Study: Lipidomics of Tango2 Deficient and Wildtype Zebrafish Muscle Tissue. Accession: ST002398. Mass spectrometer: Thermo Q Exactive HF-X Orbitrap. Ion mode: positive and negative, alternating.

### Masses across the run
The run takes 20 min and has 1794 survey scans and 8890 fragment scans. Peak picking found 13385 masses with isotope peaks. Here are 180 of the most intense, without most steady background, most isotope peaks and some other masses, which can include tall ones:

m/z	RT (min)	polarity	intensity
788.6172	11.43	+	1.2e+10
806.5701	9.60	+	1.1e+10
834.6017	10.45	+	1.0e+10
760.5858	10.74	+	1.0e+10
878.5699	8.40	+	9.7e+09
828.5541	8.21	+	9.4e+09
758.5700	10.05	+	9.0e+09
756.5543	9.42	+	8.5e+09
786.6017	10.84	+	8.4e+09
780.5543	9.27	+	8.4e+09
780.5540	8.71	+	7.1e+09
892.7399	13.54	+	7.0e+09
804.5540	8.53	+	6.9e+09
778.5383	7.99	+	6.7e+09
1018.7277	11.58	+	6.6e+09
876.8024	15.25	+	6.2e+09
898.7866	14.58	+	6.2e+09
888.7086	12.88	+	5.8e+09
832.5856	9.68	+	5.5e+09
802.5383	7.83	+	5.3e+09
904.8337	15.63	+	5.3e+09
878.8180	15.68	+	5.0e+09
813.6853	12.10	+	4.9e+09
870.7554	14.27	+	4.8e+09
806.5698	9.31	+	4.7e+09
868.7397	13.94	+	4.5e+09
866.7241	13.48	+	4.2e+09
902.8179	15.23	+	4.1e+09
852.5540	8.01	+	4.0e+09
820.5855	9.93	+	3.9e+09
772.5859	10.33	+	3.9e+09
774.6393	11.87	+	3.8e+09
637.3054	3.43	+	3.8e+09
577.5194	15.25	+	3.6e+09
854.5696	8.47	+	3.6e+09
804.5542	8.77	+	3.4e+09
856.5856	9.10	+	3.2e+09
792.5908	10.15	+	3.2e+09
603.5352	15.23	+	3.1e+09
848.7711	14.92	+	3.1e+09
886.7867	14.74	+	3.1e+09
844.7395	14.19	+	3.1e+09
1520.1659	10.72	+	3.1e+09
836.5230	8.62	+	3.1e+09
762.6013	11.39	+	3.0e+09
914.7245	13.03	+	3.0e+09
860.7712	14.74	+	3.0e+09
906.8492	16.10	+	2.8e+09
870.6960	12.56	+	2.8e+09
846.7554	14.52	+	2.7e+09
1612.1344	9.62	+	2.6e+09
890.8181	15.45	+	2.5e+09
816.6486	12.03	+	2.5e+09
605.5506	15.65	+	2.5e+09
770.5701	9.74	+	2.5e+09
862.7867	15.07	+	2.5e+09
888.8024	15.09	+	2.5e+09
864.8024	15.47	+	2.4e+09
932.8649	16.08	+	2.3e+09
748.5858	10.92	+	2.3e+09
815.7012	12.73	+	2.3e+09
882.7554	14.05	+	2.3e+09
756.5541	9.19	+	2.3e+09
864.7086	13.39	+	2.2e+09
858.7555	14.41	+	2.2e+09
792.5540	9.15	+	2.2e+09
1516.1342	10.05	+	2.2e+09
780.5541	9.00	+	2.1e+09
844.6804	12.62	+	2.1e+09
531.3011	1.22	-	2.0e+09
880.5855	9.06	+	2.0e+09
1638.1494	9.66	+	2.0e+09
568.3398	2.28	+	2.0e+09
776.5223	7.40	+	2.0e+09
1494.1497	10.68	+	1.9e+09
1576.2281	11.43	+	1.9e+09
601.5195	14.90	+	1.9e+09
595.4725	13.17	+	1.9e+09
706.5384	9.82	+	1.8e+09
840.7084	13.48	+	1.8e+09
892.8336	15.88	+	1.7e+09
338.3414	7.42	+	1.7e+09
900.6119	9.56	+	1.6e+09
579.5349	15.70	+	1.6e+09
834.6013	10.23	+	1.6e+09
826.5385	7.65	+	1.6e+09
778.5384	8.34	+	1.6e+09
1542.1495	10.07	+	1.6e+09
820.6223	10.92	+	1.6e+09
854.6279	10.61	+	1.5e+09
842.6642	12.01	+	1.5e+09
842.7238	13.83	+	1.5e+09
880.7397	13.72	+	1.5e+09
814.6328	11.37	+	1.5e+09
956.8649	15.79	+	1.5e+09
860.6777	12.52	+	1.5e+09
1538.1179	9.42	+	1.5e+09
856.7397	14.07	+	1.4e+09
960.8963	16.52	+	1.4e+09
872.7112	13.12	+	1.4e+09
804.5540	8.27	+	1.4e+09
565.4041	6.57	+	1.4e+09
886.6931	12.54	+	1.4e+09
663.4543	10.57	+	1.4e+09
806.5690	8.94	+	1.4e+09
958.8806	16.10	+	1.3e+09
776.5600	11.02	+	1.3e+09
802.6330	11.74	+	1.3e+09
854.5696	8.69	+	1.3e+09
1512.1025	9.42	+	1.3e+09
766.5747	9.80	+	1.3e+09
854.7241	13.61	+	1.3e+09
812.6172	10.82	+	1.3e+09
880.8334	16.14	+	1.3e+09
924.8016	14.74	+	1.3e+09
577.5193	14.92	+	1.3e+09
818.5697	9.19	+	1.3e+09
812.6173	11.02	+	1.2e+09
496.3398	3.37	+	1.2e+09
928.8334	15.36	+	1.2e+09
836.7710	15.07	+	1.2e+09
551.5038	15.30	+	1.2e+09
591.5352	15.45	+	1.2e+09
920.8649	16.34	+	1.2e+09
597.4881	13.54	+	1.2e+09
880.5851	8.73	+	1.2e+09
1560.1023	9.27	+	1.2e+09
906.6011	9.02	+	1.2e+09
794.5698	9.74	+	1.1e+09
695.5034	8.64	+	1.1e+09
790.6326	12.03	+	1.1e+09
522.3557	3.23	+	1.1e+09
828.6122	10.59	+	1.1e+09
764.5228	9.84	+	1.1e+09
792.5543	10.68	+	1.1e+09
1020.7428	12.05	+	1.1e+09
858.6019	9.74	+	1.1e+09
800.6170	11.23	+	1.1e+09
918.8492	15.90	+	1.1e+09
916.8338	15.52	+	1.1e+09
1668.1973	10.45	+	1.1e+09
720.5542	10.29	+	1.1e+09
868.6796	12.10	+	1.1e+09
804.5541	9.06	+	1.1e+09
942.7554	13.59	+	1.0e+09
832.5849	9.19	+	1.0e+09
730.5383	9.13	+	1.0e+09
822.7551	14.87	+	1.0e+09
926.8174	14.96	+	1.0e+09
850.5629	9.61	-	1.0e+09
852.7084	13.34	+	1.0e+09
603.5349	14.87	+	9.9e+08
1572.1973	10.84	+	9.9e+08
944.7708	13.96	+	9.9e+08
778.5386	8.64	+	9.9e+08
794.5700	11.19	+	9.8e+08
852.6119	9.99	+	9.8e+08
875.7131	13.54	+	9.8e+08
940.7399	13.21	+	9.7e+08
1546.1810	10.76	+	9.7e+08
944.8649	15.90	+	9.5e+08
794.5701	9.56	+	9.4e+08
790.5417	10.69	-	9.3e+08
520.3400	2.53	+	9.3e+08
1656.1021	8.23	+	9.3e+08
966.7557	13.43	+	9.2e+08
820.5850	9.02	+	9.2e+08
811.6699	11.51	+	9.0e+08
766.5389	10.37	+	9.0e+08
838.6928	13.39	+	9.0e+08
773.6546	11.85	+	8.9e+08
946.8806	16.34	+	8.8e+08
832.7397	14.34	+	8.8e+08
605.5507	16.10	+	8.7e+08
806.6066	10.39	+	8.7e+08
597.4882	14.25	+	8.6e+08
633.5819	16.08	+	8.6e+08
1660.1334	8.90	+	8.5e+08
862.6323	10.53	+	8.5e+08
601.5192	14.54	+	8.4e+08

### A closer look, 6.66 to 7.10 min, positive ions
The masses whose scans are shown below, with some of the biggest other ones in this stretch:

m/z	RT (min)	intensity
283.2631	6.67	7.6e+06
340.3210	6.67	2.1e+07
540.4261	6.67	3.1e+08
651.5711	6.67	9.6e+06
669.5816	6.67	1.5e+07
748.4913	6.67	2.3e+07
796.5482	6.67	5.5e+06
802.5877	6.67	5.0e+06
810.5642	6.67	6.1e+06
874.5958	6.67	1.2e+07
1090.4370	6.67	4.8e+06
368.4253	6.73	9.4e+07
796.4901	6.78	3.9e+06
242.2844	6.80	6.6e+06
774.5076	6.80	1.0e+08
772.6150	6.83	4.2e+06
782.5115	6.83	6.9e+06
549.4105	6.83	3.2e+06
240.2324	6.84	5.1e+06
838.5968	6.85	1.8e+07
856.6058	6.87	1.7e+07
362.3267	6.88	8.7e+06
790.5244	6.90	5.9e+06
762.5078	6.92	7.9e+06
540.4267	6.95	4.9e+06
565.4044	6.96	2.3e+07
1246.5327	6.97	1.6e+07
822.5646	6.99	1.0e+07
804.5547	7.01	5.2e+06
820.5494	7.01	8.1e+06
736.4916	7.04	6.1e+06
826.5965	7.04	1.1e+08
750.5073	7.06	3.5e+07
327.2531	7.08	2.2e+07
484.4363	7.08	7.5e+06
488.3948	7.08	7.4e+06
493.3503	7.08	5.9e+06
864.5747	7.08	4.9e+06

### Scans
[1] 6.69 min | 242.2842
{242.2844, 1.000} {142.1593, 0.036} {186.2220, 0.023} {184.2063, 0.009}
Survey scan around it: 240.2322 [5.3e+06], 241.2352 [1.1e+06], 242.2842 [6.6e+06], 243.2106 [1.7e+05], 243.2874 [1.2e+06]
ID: [M]+ of C16H36N; best candidate, uncertain: Tetrabutylammonium, CCCC[N+](CCCC)(CCCC)CCCC. Confidence 0.54.
Possible structures for C16H36N [M]+ (probability):
- 54% Tetrabutylammonium, CCCC[N+](CCCC)(CCCC)CCCC
- 46% not listed
Assigned peaks:
- 242.2844 = C16H36N+ precursor
- 186.2220 = C12H28N+
- 184.2063 = C12H26N+
- 142.1593 = C9H20N+

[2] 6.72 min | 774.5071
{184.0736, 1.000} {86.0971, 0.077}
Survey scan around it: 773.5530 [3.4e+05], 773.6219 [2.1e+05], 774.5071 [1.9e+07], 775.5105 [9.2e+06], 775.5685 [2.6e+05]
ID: Ion C44H73NO8P+, likely [M+H]+ of C44H72NO8P; structure open. Confidence 0.99.
Assigned peaks:
- 184.0736 = C5H15NO4P+
- 86.0971 = C5H12N+

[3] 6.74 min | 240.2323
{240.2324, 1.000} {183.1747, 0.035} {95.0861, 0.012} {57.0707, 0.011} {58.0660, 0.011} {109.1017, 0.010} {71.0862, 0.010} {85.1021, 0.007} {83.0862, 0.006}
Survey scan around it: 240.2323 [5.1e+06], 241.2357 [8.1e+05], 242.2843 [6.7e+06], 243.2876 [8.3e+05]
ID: Ion formula C15H30NO+; adduct and structure open. Confidence 1.00.
Assigned peaks:
- 240.2324 = C15H30NO+ precursor
- 183.1747 = C12H23O+
- 109.1017 = C8H13+
- 95.0861 = C7H11+
- 85.1021 = C6H13+
- 83.0862 = C6H11+
- 71.0862 = C5H11+
- 58.0660 = C3H8N+
- 57.0707 = C4H9+

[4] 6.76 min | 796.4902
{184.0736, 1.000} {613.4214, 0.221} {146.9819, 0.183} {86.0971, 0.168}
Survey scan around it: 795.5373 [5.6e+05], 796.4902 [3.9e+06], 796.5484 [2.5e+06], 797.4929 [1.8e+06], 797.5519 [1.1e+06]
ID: Appears at about the same time as scan 2, and the two masses fit one molecule, C44H72NO8P, as [M+H]+ there and [M+Na]+ here. So this ion is probably C44H72NNaO8P+.
Assigned peaks:
- 146.9819 = C2H5NaO4P+
- 86.0971 = C5H12N+

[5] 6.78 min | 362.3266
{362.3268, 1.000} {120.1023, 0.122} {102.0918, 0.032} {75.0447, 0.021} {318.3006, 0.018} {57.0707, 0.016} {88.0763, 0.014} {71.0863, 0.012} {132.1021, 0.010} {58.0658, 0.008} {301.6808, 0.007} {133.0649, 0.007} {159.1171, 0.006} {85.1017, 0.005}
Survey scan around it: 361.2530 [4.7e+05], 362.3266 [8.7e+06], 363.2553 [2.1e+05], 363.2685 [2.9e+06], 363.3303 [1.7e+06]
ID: Ion formula C20H44NO4+; adduct and structure open. Confidence 1.00.
Assigned peaks:
- 362.3268 = C20H44NO4+ precursor
- 318.3006 = C18H40NO3+
- 159.1171 = C12H15+
- 132.1021 = C6H14NO2+
- 120.1023 = C5H14NO2+
- 102.0918 = C5H12NO+
- 88.0763 = C4H10NO+
- 85.1017 = C6H13+
- 75.0447 = C3H7O2+
- 71.0863 = C5H11+
- 58.0658 = C3H8N+
- 57.0707 = C4H9+

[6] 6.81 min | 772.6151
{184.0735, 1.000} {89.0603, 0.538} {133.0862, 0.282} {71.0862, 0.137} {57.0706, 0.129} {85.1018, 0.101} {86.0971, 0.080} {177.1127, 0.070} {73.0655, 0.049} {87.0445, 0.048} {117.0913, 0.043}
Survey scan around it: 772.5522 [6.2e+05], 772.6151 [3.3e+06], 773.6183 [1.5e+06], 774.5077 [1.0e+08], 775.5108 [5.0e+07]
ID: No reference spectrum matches. No confident formula. Small ions: 89.0603 C4H9O2+, 86.0971 C5H12N+, 85.1018 C6H13+, 71.0862 C5H11+, 57.0706 C4H9+.

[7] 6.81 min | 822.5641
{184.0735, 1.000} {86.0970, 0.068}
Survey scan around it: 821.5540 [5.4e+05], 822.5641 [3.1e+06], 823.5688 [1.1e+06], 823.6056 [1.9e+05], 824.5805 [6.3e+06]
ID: Ion C46H81NO9P+, likely [M+H]+ of C46H80NO9P; structure open. Confidence 0.90.
Assigned peaks:
- 184.0735 = C5H15NO4P+
- 86.0970 = C5H12N+

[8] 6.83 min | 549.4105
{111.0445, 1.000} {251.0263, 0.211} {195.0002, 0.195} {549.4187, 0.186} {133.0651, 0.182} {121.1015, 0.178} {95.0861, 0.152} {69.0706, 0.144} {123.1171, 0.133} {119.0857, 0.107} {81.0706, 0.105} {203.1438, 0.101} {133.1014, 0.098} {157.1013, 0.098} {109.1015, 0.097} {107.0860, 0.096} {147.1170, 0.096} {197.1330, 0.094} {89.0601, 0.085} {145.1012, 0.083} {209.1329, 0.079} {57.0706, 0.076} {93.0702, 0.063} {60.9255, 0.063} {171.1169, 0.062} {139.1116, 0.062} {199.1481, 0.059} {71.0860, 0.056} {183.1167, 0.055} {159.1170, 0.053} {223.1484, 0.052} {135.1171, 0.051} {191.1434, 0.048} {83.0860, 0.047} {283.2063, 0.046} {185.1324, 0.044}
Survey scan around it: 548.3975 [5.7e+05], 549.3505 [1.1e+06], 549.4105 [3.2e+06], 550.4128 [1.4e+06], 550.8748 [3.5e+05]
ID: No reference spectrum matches. Tentative formulas, best first: C31H62ClO3S+, score 0.09. Small ions: 171.1169 C13H15+, 159.1170 C12H15+, 157.1013 C12H13+, 147.1170 C11H15+, 145.1012 C11H13+, 135.1171 C10H15+, 133.1014 C10H13+, 123.1171 C9H15+, 121.1015 C9H13+, 119.0857 C9H11+, 111.0445 C6H7O2+, 109.1015 C8H13+, 107.0860 C8H11+, 95.0861 C7H11+, 93.0702 C7H9+, 89.0601 C4H9O2+, 81.0706 C6H9+, 71.0860 C5H11+, 69.0706 C5H9+, 57.0706 C4H9+.

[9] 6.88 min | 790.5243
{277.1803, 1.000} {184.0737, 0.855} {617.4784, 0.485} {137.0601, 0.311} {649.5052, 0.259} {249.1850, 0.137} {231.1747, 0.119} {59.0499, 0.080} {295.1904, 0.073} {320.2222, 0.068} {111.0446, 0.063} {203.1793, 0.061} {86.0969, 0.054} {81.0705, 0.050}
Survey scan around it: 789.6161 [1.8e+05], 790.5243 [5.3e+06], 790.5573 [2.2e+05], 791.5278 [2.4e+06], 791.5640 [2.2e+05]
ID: Best ion formula, uncertain: C41H77NO11P+. Confidence 0.74.
Assigned peaks:
- 649.5052 = C39H69O7+
- 617.4784 = C38H65O6+
- 320.2222 = C19H30NO3+
- 277.1803 = C17H25O3+
- 231.1747 = C16H23O+
- 184.0737 = C5H15NO4P+
- 137.0601 = C8H9O2+
- 111.0446 = C6H7O2+
- 86.0969 = C5H12N+
- 81.0705 = C6H9+
- 59.0499 = C3H7O+

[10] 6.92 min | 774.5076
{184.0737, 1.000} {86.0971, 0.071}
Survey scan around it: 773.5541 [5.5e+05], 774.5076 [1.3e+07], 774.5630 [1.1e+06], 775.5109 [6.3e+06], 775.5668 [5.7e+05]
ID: Ion C44H73NO8P+, likely [M+H]+ of C44H72NO8P; structure open. Confidence 0.99. Class: Glycerophospholipids.
Assigned peaks:
- 184.0737 = C5H15NO4P+
- 86.0971 = C5H12N+

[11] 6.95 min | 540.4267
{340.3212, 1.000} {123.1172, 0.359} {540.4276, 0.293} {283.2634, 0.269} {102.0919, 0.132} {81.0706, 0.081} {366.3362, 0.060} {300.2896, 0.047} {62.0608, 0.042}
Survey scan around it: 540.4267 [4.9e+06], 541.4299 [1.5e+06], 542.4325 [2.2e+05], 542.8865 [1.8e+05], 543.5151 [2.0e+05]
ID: Ion formula C31H58NO6+; adduct and structure open. Confidence 0.99.
Assigned peaks:
- 540.4276 = C31H58NO6+ precursor
- 340.3212 = C21H42NO2+
- 283.2634 = C18H35O2+
- 123.1172 = C9H15+
- 102.0919 = C5H12NO+
- 81.0706 = C6H9+
- 62.0608 = C2H8NO+

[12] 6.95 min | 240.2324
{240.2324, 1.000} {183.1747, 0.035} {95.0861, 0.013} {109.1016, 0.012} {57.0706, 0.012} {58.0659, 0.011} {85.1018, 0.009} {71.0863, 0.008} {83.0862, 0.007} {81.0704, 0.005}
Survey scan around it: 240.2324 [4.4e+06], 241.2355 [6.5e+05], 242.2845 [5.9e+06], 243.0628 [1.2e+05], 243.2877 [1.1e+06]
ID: Ion formula C15H30NO+; adduct and structure open. Confidence 1.00.
Assigned peaks:
- 240.2324 = C15H30NO+ precursor
- 183.1747 = C12H23O+
- 109.1016 = C8H13+
- 95.0861 = C7H11+
- 85.1018 = C6H13+
- 83.0862 = C6H11+
- 81.0704 = C6H9+
- 71.0863 = C5H11+
- 58.0659 = C3H8N+
- 57.0706 = C4H9+

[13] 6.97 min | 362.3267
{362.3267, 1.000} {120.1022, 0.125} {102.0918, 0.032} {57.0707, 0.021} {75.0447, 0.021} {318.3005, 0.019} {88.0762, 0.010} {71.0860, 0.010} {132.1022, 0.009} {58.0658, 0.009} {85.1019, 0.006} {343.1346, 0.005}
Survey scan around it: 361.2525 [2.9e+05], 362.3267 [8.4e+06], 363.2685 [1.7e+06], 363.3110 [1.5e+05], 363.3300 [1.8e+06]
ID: Ion formula C20H44NO4+; adduct and structure open. Confidence 1.00.
Assigned peaks:
- 362.3267 = C20H44NO4+ precursor
- 318.3005 = C18H40NO3+
- 132.1022 = C6H14NO2+
- 120.1022 = C5H14NO2+
- 102.0918 = C5H12NO+
- 88.0762 = C4H10NO+
- 85.1019 = C6H13+
- 75.0447 = C3H7O2+
- 71.0860 = C5H11+
- 58.0658 = C3H8N+
- 57.0707 = C4H9+

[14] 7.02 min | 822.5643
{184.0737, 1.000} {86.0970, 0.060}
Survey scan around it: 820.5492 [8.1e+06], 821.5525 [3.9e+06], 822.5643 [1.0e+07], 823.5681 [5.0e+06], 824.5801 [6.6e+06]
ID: Ion C46H81NO9P+, likely [M+H]+ of C46H80NO9P; structure open. Confidence 0.90.
Assigned peaks:
- 184.0737 = C5H15NO4P+
- 86.0970 = C5H12N+

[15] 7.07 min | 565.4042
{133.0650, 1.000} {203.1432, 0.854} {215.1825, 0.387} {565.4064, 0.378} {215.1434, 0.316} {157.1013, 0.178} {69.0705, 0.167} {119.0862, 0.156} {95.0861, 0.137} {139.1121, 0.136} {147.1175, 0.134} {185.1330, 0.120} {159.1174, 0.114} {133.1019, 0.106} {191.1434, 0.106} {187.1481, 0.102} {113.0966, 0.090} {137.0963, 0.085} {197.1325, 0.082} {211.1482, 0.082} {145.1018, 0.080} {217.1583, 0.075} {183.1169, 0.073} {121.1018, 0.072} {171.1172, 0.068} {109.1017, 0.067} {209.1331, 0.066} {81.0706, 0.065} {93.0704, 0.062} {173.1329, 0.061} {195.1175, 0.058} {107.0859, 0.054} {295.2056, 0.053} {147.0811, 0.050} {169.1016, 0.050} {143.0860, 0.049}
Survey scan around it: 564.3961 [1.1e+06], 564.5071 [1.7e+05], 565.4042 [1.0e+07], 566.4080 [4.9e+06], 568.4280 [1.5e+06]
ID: Level 2: Canthaxanthin (Euglenanone) | C40H52O2 | [M+H]+ | CC(C=CC=C(C)C=CC1=C(C)C(=O)CCC1(C)C)=CC=CC=C(C)C=CC=C(C)C=CC1=C(C)C(=O)CCC1(C)C.
Assigned peaks:
- 565.4064 = C40H53O2+ precursor
- 215.1434 = C15H19O+
- 211.1482 = C16H19+
- 209.1331 = C16H17+
- 203.1432 = C14H19O+ (piece *C=C(C)C=CC1=C(C)C(=O)CCC1(C)C)
- 197.1325 = C15H17+
- 195.1175 = C15H15+
- 191.1434 = C13H19O+
- 187.1481 = C14H19+
- 185.1330 = C14H17+
- 183.1169 = C14H15+
- 173.1329 = C13H17+
- 171.1172 = C13H15+
- 169.1016 = C13H13+
- 159.1174 = C12H15+
- 157.1013 = C12H13+
- 147.1175 = C11H15+
- 147.0811 = C10H11O+
- 145.1018 = C11H13+
- 143.0860 = C11H11+
- 139.1121 = C9H15O+ (piece *C1=C(C)C(=O)CCC1(C)C)
- 137.0963 = C9H13O+ (piece *C1=C(C)C(=O)CCC1(C)C)
- 133.1019 = C10H13+
- 133.0650 = C9H9O+
- 121.1018 = C9H13+
- 119.0862 = C9H11+
- 113.0966 = C7H13O+
- 109.1017 = C8H13+
- 107.0859 = C8H11+
- 95.0861 = C7H11+
- 93.0704 = C7H9+
- 81.0706 = C6H9+
- 69.0705 = C5H9+

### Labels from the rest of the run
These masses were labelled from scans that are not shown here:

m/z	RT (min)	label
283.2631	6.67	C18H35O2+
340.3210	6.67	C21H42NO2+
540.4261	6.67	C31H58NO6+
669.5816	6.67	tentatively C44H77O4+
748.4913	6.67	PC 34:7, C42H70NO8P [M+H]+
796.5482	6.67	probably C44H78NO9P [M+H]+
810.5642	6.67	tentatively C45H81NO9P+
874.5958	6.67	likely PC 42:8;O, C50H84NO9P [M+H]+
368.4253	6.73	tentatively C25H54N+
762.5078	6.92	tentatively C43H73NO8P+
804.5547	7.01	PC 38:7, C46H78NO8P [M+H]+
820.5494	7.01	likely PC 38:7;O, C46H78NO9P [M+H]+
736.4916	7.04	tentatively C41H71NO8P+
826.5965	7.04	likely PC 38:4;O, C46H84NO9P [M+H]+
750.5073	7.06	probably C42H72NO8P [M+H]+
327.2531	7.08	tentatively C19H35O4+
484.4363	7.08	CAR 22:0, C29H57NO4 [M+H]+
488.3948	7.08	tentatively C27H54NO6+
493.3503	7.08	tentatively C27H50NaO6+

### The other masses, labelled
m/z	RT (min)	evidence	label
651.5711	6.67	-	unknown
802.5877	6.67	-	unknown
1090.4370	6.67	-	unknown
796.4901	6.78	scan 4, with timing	probably [M+Na]+ of the molecule that gives 774.5076 (C44H72NO8P)
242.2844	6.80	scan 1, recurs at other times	tentatively Tetrabutylammonium, C16H36N [M]+, usually a lab contaminant (perhaps background, or a peak's tail)
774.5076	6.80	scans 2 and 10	probably C44H72NO8P [M+H]+
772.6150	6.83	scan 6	unknown
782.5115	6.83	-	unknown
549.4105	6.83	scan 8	unknown
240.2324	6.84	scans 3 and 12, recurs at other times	C15H30NO+ (perhaps background, or a peak's tail)
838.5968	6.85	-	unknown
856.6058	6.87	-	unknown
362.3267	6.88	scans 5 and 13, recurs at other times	C20H44NO4+ (perhaps background, or a peak's tail)
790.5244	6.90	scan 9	tentatively C41H77NO11P+
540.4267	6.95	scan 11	C31H58NO6+
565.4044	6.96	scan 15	putatively Canthaxanthin (Euglenanone), C40H52O2 [M+H]+
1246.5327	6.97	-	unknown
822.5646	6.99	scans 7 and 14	probably C46H80NO9P [M+H]+
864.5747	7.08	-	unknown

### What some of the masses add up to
- At 6.80 min, 2 masses probably come from one molecule, C44H72NO8P: 774.5076 [M+H]+ and 796.4901 [M+Na]+.